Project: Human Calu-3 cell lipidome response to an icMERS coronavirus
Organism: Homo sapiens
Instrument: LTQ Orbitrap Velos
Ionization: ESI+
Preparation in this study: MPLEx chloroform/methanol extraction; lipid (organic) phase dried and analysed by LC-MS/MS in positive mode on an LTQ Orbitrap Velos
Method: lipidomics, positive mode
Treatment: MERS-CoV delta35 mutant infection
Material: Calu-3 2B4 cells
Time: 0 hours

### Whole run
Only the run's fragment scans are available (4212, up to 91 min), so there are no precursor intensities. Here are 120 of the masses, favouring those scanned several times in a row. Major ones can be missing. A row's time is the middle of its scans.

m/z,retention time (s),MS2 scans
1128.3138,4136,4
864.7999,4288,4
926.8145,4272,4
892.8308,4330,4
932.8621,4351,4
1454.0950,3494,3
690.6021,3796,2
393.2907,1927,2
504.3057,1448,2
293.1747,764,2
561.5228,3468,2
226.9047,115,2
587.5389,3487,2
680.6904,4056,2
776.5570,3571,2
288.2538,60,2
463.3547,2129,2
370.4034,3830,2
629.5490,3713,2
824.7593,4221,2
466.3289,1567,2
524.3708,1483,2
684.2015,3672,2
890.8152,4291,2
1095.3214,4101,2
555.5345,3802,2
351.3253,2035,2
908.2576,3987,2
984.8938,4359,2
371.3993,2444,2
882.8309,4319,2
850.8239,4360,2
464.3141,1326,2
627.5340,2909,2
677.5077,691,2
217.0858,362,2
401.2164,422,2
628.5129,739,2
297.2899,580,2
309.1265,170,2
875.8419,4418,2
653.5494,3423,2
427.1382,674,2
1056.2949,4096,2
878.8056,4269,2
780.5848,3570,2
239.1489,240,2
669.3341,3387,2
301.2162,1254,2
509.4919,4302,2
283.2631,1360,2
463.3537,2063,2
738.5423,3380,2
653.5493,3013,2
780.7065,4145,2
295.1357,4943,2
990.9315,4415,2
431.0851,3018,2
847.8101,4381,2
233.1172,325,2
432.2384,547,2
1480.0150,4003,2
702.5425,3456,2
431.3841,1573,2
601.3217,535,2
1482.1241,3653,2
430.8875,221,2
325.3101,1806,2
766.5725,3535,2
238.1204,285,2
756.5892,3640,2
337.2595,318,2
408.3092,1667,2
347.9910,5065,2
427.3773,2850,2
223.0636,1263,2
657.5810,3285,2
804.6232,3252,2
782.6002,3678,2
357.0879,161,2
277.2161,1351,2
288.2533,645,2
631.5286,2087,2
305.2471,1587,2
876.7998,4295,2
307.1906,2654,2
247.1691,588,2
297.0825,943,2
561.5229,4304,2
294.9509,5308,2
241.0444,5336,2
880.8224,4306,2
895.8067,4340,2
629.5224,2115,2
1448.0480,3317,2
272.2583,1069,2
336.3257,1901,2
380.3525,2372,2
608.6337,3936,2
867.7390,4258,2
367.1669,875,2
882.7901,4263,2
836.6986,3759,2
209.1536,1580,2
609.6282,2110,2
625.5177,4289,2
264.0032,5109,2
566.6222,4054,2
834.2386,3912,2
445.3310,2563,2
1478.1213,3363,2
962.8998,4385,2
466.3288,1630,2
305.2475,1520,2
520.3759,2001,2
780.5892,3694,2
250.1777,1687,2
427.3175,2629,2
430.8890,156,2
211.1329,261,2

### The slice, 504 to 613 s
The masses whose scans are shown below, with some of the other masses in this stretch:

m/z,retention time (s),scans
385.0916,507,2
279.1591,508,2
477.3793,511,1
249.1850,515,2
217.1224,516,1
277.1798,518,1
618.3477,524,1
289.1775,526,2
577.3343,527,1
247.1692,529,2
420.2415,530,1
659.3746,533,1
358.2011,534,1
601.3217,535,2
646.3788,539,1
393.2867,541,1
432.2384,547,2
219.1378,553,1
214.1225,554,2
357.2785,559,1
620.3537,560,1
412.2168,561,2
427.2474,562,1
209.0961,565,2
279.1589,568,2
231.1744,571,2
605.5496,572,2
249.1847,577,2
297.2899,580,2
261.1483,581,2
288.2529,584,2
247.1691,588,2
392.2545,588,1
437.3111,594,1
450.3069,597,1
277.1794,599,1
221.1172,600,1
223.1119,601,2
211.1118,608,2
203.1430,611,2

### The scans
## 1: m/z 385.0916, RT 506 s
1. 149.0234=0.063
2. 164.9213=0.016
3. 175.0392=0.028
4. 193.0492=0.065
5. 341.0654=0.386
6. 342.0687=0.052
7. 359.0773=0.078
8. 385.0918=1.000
[M+H]+ of C20H16O8; best candidate, uncertain: O=C1OCCOC(=O)c2ccc(cc2)C(=O)OCCOC(=O)c2ccc1cc2.
Ranked candidates for C20H16O8 [M+H]+: 0.58 O=C1OCCOC(=O)c2ccc(cc2)C(=O)OCCOC(=O)c2ccc1cc2; 0.05 O=C1OCCOC(=O)c2cccc(c2)C(=O)OCCOC(=O)c2cccc1c2; 0.37 not listed
Peak assignments: m/z 385.0918 C20H17O8+ precursor; m/z 341.0654 C18H13O7+ (loss of C2H4O); m/z 193.0492 C10H9O4+ (loss of C10H8O4); m/z 175.0392 C10H7O3+; m/z 149.0234 C8H5O3+

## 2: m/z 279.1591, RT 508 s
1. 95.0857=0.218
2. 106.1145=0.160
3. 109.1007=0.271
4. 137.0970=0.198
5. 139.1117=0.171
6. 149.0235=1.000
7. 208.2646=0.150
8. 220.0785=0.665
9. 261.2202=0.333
Ion C16H23O4+, likely [M+H]+ of C16H22O4; structure open. Likely class: Benzene and substituted derivatives.
Ranked candidates for C16H22O4 [M+H]+: 0.30 Dibutyl phthalate, CCCCOC(=O)c1ccccc1C(=O)OCCCC; 0.03 Diisobutyl phthalate, CC(C)COC(=O)c1ccccc1C(=O)OCC(C)C; 0.03 Octyl hydrogen phthalate, CCCCCCCCOC(=O)c1ccccc1C(=O)O; 0.64 not listed
Peak assignments: m/z 149.0235 C8H5O3+ (loss of C8H18O); m/z 139.1117 C9H15O+ (loss of C7H8O3); m/z 109.1007 C8H13+ (loss of C8H10O4); m/z 95.0857 C7H11+ (loss of C9H12O4)

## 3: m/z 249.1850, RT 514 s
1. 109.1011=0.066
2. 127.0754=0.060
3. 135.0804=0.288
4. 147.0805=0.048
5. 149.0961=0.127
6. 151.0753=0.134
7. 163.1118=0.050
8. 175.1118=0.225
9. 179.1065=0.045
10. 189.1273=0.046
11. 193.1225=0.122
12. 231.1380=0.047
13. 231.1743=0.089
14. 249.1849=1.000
The ion is C16H25O2+.
Peak assignments: m/z 249.1849 C16H25O2+ precursor; m/z 231.1743 C16H23O+ (loss of H2O); m/z 193.1225 C12H17O2+ (loss of C4H8); m/z 189.1273 C13H17O+ (loss of C3H8O); m/z 179.1065 C11H15O2+ (loss of C5H10); m/z 175.1118 C12H15O+ (loss of C4H10O); m/z 163.1118 C11H15O+ (loss of C5H10O); m/z 151.0753 C9H11O2+ (loss of C7H14); m/z 149.0961 C10H13O+ (loss of C6H12O); m/z 147.0805 C10H11O+ (loss of C6H14O); m/z 135.0804 C9H11O+ (loss of C7H14O); m/z 127.0754 C7H11O2+ (loss of C9H14); m/z 109.1011 C8H13+ (loss of C8H12O2)

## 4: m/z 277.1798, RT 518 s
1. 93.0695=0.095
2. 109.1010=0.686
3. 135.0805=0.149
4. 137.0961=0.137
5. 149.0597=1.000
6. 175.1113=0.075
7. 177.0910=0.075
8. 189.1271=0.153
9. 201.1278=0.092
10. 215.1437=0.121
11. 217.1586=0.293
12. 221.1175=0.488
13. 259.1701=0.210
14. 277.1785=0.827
The ion is C17H25O3+.
Peak assignments: m/z 277.1785 C17H25O3+ precursor; m/z 221.1175 C13H17O3+ (loss of C4H8); m/z 217.1586 C15H21O+ (loss of C2H4O2); m/z 215.1437 C15H19O+ (loss of C2H6O2); m/z 201.1278 C14H17O+ (loss of C3H8O2); m/z 189.1271 C13H17O+ (loss of C4H8O2); m/z 177.0910 C11H13O2+ (loss of C6H12O); m/z 175.1113 C12H15O+ (loss of C5H10O2); m/z 149.0597 C9H9O2+ (loss of C8H16O); m/z 137.0961 C9H13O+ (loss of C8H12O2); m/z 135.0805 C9H11O+ (loss of C8H14O2); m/z 109.1010 C8H13+ (loss of C9H12O3); m/z 93.0695 C7H9+ (loss of C10H16O3)

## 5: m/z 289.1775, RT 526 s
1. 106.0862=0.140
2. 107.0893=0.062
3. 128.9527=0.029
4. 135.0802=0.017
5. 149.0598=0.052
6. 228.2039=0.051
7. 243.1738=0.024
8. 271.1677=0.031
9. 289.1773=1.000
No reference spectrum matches. No formula scored well. Losses from the precursor: H2O to 271.1677. Fragments with one fitting formula: 135.0802 C9H11O+, 106.0862 C4H12NO2+.

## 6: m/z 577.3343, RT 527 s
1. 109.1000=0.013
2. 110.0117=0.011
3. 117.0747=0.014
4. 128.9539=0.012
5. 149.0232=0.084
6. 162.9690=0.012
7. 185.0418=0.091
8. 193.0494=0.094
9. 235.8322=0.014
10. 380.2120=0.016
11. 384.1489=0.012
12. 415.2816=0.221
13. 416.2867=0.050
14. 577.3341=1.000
Ion C30H50NaO9+, likely [M+Na]+ of C30H50O9; structure open.
Ranked candidates for C30H50O9 [M+Na]+: 0.07 CC(CCC(=O)OC1OC(CO)C(O)C(O)C1O)C1CCC2C3C(O)CC4CC(O)CCC4(C)C3CCC12C; 0.05 deoxycholayl-24-galactoside, CC(CCC(=O)OC1OC(CO)C(O)C(O)C1O)C1CCC2C3CCC4CC(O)CCC4(C)C3CC(O)C12C; 0.88 not listed
Peak assignments: m/z 577.3341 C30H50NaO9+ precursor; m/z 415.2816 C24H40NaO4+ (loss of C6H10O5); m/z 193.0494 C10H9O4+; m/z 185.0418 C6H10NaO5+; m/z 149.0232 C8H5O3+

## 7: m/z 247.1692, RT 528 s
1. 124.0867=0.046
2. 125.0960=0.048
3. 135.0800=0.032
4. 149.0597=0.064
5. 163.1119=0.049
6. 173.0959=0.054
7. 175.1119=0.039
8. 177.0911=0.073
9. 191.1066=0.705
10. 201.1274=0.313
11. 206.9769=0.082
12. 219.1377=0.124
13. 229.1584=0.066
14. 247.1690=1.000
The ion is C16H23O2+.
Peak assignments: m/z 247.1690 C16H23O2+ precursor; m/z 229.1584 C16H21O+ (loss of H2O); m/z 219.1377 C14H19O2+ (loss of C2H4); m/z 201.1274 C14H17O+ (loss of C2H6O); m/z 191.1066 C12H15O2+ (loss of C4H8); m/z 177.0911 C11H13O2+ (loss of C5H10); m/z 175.1119 C12H15O+ (loss of C4H8O); m/z 173.0959 C12H13O+ (loss of C4H10O); m/z 163.1119 C11H15O+ (loss of C5H8O); m/z 149.0597 C9H9O2+ (loss of C7H14); m/z 135.0800 C9H11O+ (loss of C7H12O); m/z 125.0960 C8H13O+ (loss of C8H10O)

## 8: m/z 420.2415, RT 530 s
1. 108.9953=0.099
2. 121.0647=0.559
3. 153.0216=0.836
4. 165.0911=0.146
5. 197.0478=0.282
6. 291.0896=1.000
Ion C20H38NO6S+, likely [M+NH4]+ of C20H34O6S; structure open. Likely class: Benzene and substituted derivatives.
Ranked candidates for C20H34O6S [M+NH4]+: 0.59 entsufon, CC(C)(C)CC(C)(C)c1ccc(OCCOCCOCCS(=O)(=O)O)cc1; 0.41 not listed
Peak assignments: m/z 291.0896 C12H19O6S+ (loss of C8H19N); m/z 197.0478 C6H13O5S+; m/z 165.0911 C10H13O2+; m/z 153.0216 C4H9O4S+; m/z 121.0647 C8H9O+; m/z 108.9953 C2H5O3S+

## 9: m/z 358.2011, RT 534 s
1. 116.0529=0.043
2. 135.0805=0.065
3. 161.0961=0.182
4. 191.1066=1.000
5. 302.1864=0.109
Likely Bisphenol A diglycidyl ether, CC(C)(c1ccc(OCC2CO2)cc1)c1ccc(OCC2CO2)cc1 (C21H24O4, [M+NH4]+). Likely class: Benzene and substituted derivatives.
Ranked candidates for C21H24O4 [M+NH4]+: 0.79 Bisphenol A diglycidyl ether, CC(C)(c1ccc(OCC2CO2)cc1)c1ccc(OCC2CO2)cc1; 0.21 not listed
Peak assignments: m/z 302.1864 C19H26O3+•; m/z 191.1066 C12H15O2+ (piece *C(C)(C)c1ccc(OCC2CO2)cc1); m/z 161.0961 C11H13O+ (loss of C10H15NO3); m/z 135.0805 C9H11O+

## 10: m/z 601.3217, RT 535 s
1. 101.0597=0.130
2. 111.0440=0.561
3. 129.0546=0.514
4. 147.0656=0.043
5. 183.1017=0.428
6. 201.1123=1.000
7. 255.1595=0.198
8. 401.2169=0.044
Likely (AA-BD)3 cyclic, O=C1CCCCC(=O)OCCCCOC(=O)CCCCC(=O)OCCCCOC(=O)CCCCC(=O)OCCCCO1 (C30H48O12, [M+H]+). Likely class: Carboxylic acids and derivatives.
Ranked candidates for C30H48O12 [M+H]+: 0.81 (AA-BD)3 cyclic, O=C1CCCCC(=O)OCCCCOC(=O)CCCCC(=O)OCCCCOC(=O)CCCCC(=O)OCCCCO1; 0.19 not listed
Peak assignments: m/z 401.2169 C20H33O8+; m/z 255.1595 C14H23O4+; m/z 201.1123 C10H17O4+; m/z 183.1017 C10H15O3+; m/z 147.0656 C6H11O4+; m/z 129.0546 C6H9O3+; m/z 111.0440 C6H7O2+; m/z 101.0597 C5H9O2+

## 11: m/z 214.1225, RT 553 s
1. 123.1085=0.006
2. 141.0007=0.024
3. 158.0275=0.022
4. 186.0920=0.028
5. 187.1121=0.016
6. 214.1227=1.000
Best ion formula, uncertain: C14H16NO+.

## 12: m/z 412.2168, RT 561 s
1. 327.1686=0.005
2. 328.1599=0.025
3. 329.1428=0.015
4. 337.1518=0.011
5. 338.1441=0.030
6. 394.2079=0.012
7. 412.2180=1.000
Level 4: C17H34NO10+.
Peak assignments: m/z 412.2180 C17H34NO10+ precursor; m/z 394.2079 C17H32NO9+ (loss of H2O); m/z 338.1441 C13H24NO9+ (loss of C4H10O); m/z 329.1428 C12H25O10+ (loss of C5H9N); m/z 328.1599 C12H26NO9+ (loss of C5H8O); m/z 327.1686 C16H25NO6+•

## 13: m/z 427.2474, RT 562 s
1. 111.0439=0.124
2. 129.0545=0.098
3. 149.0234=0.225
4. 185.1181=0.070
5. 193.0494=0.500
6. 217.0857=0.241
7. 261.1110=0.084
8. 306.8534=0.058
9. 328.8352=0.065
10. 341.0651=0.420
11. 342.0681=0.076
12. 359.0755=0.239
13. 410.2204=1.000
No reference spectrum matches. No formula scored well. Losses from the precursor: NH3 to 410.2204. Fragments with one fitting formula: 129.0545 C6H9O3+, 111.0439 C6H7O2+.

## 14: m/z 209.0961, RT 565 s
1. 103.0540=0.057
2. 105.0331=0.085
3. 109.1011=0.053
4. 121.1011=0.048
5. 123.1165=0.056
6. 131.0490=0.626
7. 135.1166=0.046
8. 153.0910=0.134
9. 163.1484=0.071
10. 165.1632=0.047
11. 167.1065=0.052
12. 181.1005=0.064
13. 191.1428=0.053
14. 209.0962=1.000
[M+H]+ of C15H12O; best candidate, uncertain: Chalcone, O=C(C=Cc1ccccc1)c1ccccc1.
Ranked candidates for C15H12O [M+H]+: 0.58 Chalcone, O=C(C=Cc1ccccc1)c1ccccc1; 0.42 not listed
Peak assignments: m/z 209.0962 C15H13O+ precursor; m/z 181.1005 C14H13+ (loss of CO); m/z 131.0490 C9H7O+ (loss of C6H6); m/z 105.0331 C7H5O+ (loss of C8H8); m/z 103.0540 C8H7+ (loss of C7H6O)

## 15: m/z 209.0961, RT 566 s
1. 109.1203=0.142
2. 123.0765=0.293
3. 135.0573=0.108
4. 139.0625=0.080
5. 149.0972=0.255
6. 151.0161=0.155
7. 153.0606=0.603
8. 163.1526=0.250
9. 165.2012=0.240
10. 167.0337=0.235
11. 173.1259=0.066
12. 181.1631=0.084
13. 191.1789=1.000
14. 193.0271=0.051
Best ion formula, uncertain: C15H13O+. A better scan would help confirm this. Some main peaks are unassigned, so the spectrum may be mixed.

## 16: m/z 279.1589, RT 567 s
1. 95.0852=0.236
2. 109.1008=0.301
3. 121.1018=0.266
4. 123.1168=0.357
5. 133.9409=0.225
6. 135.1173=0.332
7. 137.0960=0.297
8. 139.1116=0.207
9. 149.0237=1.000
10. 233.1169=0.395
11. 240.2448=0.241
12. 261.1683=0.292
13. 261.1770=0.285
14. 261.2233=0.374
Ion C16H23O4+, likely [M+H]+ of C16H22O4; structure open. Likely class: Benzene and substituted derivatives.
Ranked candidates for C16H22O4 [M+H]+: 0.09 Dibutyl phthalate, CCCCOC(=O)c1ccccc1C(=O)OCCCC; 0.04 Octyl hydrogen phthalate, CCCCCCCCOC(=O)c1ccccc1C(=O)O; 0.04 Diisobutyl phthalate, CC(C)COC(=O)c1ccccc1C(=O)OCC(C)C; 0.83 not listed
Peak assignments: m/z 233.1169 C14H17O3+ (loss of C2H6O); m/z 149.0237 C8H5O3+ (loss of C8H18O); m/z 139.1116 C9H15O+ (loss of C7H8O3); m/z 137.0960 C9H13O+ (loss of C7H10O3); m/z 135.1173 C10H15+ (loss of C6H8O4); m/z 123.1168 C9H15+ (loss of C7H8O4); m/z 121.1018 C9H13+ (loss of C7H10O4); m/z 109.1008 C8H13+ (loss of C8H10O4); m/z 95.0852 C7H11+ (loss of C9H12O4)

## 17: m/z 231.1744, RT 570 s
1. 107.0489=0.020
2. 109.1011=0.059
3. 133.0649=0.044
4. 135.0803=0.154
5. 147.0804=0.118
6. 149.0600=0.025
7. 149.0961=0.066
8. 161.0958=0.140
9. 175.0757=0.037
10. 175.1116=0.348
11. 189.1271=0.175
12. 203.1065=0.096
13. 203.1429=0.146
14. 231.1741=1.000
The ion is C16H23O+.
Peak assignments: m/z 231.1741 C16H23O+ precursor; m/z 203.1429 C14H19O+ (loss of C2H4); m/z 189.1271 C13H17O+ (loss of C3H6); m/z 175.1116 C12H15O+ (loss of C4H8); m/z 161.0958 C11H13O+ (loss of C5H10); m/z 149.0961 C10H13O+ (loss of C6H10); m/z 147.0804 C10H11O+ (loss of C6H12); m/z 135.0803 C9H11O+ (loss of C7H12); m/z 133.0649 C9H9O+ (loss of C7H14); m/z 109.1011 C8H13+ (loss of C8H10O); m/z 107.0489 C7H7O+ (loss of C9H16)

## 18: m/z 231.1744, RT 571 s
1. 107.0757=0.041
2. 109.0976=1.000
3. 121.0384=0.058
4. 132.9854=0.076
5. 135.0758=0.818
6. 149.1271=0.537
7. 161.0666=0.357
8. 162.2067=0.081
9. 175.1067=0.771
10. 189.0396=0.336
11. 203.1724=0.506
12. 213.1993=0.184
The ion is C16H23O+. A better scan would help confirm this. Some main peaks are unassigned, so the spectrum may be mixed.

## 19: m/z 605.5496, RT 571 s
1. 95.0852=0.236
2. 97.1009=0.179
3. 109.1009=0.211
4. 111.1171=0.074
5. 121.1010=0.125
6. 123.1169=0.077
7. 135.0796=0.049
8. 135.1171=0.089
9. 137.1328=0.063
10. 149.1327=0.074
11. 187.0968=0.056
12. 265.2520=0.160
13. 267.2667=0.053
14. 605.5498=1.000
The ion is C39H73O4+. Likely class: Glycerolipids.
Peak assignments: m/z 605.5498 C39H73O4+ precursor; m/z 265.2520 C18H33O+; m/z 187.0968 C9H15O4+; m/z 149.1327 C11H17+; m/z 137.1328 C10H17+; m/z 135.1171 C10H15+; m/z 135.0796 C9H11O+; m/z 123.1169 C9H15+; m/z 121.1010 C9H13+; m/z 111.1171 C8H15+; m/z 109.1009 C8H13+; m/z 97.1009 C7H13+; m/z 95.0852 C7H11+

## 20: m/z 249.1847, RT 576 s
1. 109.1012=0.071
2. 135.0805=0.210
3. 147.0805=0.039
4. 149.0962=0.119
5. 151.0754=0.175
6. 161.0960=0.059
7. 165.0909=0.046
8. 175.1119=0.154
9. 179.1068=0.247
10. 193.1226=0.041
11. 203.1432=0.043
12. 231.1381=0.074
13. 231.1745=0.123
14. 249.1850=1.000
Ion C16H25O2+, likely [M+H]+ of C16H24O2; structure open.
Peak assignments: m/z 249.1850 C16H25O2+ precursor; m/z 231.1745 C16H23O+ (loss of H2O); m/z 203.1432 C14H19O+ (loss of C2H6O); m/z 193.1226 C12H17O2+ (loss of C4H8); m/z 179.1068 C11H15O2+ (loss of C5H10); m/z 175.1119 C12H15O+ (loss of C4H10O); m/z 165.0909 C10H13O2+ (loss of C6H12); m/z 161.0960 C11H13O+ (loss of C5H12O); m/z 151.0754 C9H11O2+ (loss of C7H14); m/z 149.0962 C10H13O+ (loss of C6H12O); m/z 147.0805 C10H11O+ (loss of C6H14O); m/z 135.0805 C9H11O+ (loss of C7H14O); m/z 109.1012 C8H13+ (loss of C8H12O2)

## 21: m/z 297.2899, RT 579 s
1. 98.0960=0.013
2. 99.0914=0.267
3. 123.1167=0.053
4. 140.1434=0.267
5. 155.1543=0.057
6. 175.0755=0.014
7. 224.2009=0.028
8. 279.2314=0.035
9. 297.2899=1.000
Ion C18H37N2O+, likely [M+H]+ of C18H36N2O; structure open.
Ranked candidates for C18H36N2O [M+H]+: 0.16 N-(2,2,6,6-tetramethylpiperidin-4-yl)nonanamide, CCCCCCCCC(=O)NC1CC(C)(C)NC(C)(C)C1; 0.14 CC1(C)CC(OC2CC(C)(C)NC(C)(C)C2)CC(C)(C)N1; 0.10 CC1(C)CCCC(C)(C)N1N1C(C)(C)CC(O)CC1(C)C; 0.60 not listed
Peak assignments: m/z 297.2899 C18H37N2O+ precursor; m/z 224.2009 C14H26NO+ (loss of C4H11N); m/z 155.1543 C9H19N2+ (loss of C9H18O); m/z 140.1434 C9H18N+ (loss of C9H19NO); m/z 123.1167 C9H15+ (loss of C9H22N2O); m/z 99.0914 C5H11N2+ (loss of C13H26O); m/z 98.0960 C6H12N+ (loss of C12H25NO)

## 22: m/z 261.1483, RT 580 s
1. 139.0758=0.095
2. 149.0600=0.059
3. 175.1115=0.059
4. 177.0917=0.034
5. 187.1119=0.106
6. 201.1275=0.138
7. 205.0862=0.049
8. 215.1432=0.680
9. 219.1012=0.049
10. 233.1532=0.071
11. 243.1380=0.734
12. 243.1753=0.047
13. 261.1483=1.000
Ion C16H21O3+, likely [M+H]+ of C16H20O3; structure open.
Peak assignments: m/z 261.1483 C16H21O3+ precursor; m/z 243.1380 C16H19O2+ (loss of H2O); m/z 233.1532 C15H21O2+ (loss of CO); m/z 219.1012 C13H15O3+ (loss of C3H6); m/z 215.1432 C15H19O+ (loss of CH2O2); m/z 205.0862 C12H13O3+ (loss of C4H8); m/z 201.1275 C14H17O+ (loss of C2H4O2); m/z 187.1119 C13H15O+ (loss of C3H6O2); m/z 177.0917 C11H13O2+ (loss of C5H8O); m/z 175.1115 C12H15O+ (loss of C4H6O2); m/z 149.0600 C9H9O2+ (loss of C7H12O); m/z 139.0758 C8H11O2+ (loss of C8H10O)

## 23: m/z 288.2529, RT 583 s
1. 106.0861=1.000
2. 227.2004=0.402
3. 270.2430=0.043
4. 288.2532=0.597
[M+H]+ of C16H33NO3; probably Lauryl diethanolamide, CCCCCCCCCCCC(=O)N(CCO)CCO or a near isomer. Likely class: Fatty Acyls.
Ranked candidates for C16H33NO3 [M+H]+: 0.45 Lauryl diethanolamide, CCCCCCCCCCCC(=O)N(CCO)CCO; 0.55 not listed
Peak assignments: m/z 288.2532 C16H34NO3+ precursor; m/z 270.2430 C16H32NO2+ (loss of H2O); m/z 227.2004 C14H27O2+ (loss of C2H7NO); m/z 106.0861 C4H12NO2+ (loss of C12H22O)

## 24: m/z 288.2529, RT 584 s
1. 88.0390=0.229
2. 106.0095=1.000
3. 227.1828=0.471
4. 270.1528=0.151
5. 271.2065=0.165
Best ion formula, uncertain: C16H34NO3+. Some main peaks are unassigned, so the spectrum may be mixed.

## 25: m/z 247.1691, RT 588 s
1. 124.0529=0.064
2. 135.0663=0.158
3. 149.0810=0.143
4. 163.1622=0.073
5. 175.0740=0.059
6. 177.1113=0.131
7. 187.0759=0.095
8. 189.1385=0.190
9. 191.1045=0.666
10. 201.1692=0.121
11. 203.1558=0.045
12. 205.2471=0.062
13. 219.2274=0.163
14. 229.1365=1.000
The ion is C16H23O2+. A better scan would help confirm this. Some main peaks are unassigned, so the spectrum may be mixed.

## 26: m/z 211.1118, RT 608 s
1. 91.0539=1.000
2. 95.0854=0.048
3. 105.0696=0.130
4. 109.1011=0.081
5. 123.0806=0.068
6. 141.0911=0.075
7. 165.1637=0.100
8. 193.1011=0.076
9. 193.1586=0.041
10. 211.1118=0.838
Ion C15H15O+, likely [M+H]+ of C15H14O; structure open. Likely class: Linear 1,3-diarylpropanoids.
Peak assignments: m/z 211.1118 C15H15O+ precursor; m/z 193.1011 C15H13+ (loss of H2O); m/z 123.0806 C8H11O+ (loss of C7H4); m/z 105.0696 C8H9+ (loss of C7H6O); m/z 95.0854 C7H11+ (loss of C8H4O); m/z 91.0539 C7H7+ (loss of C8H8O)

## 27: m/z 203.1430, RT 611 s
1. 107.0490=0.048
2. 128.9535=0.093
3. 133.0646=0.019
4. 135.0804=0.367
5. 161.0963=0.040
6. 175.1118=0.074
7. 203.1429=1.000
The ion is C14H19O+.
Peak assignments: m/z 203.1429 C14H19O+ precursor; m/z 175.1118 C12H15O+ (loss of C2H4); m/z 161.0963 C11H13O+ (loss of C3H6); m/z 135.0804 C9H11O+ (loss of C5H8); m/z 133.0646 C9H9O+ (loss of C5H10); m/z 107.0490 C7H7O+ (loss of C7H12)

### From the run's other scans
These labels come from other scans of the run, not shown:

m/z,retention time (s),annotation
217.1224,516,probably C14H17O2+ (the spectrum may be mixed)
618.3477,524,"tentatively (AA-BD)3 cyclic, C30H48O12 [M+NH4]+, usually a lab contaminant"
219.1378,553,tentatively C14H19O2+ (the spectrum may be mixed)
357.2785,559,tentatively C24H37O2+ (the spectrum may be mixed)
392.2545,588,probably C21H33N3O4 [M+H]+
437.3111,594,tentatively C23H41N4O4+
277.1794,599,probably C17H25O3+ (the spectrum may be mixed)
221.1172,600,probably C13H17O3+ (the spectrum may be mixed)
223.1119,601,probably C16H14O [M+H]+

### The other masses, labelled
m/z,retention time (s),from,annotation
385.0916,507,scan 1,"tentatively O=C1OCCOC(=O)c2ccc(cc2)C(=O)OCCOC(=O)c2ccc1cc2, C20H16O8 [M+H]+, usually a lab contaminant"
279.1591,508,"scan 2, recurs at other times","probably C16H22O4 [M+H]+ (perhaps background, or a peak's tail)"
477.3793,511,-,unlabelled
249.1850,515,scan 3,C16H25O2+
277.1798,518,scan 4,C17H25O3+
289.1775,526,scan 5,unlabelled
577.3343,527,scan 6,probably C30H50O9 [M+Na]+
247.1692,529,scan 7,C16H23O2+
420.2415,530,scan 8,probably C20H34O6S [M+NH4]+
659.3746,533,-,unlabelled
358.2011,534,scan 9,"likely Bisphenol A diglycidyl ether, C21H24O4 [M+NH4]+, usually a lab contaminant"
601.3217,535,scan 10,"likely (AA-BD)3 cyclic, C30H48O12 [M+H]+, usually a lab contaminant"
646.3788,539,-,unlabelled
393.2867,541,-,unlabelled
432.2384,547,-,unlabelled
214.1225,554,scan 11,tentatively C14H16NO+
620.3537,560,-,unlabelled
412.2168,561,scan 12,C17H34NO10+
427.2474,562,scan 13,unlabelled
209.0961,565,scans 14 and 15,"tentatively Chalcone, C15H12O [M+H]+"
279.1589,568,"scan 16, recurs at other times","probably C16H22O4 [M+H]+ (perhaps background, or a peak's tail)"
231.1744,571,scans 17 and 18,C16H23O+
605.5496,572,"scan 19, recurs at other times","C39H73O4+ (perhaps background, or a peak's tail)"
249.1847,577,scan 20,probably C16H24O2 [M+H]+
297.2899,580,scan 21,probably C18H36N2O [M+H]+
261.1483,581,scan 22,probably C16H20O3 [M+H]+
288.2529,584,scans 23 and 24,"likely Lauryl diethanolamide or an isomer, C16H33NO3 [M+H]+, usually a lab contaminant"
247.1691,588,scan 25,probably C16H23O2+ (the spectrum may be mixed)
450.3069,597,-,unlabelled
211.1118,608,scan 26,probably C15H14O [M+H]+
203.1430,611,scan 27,C14H19O+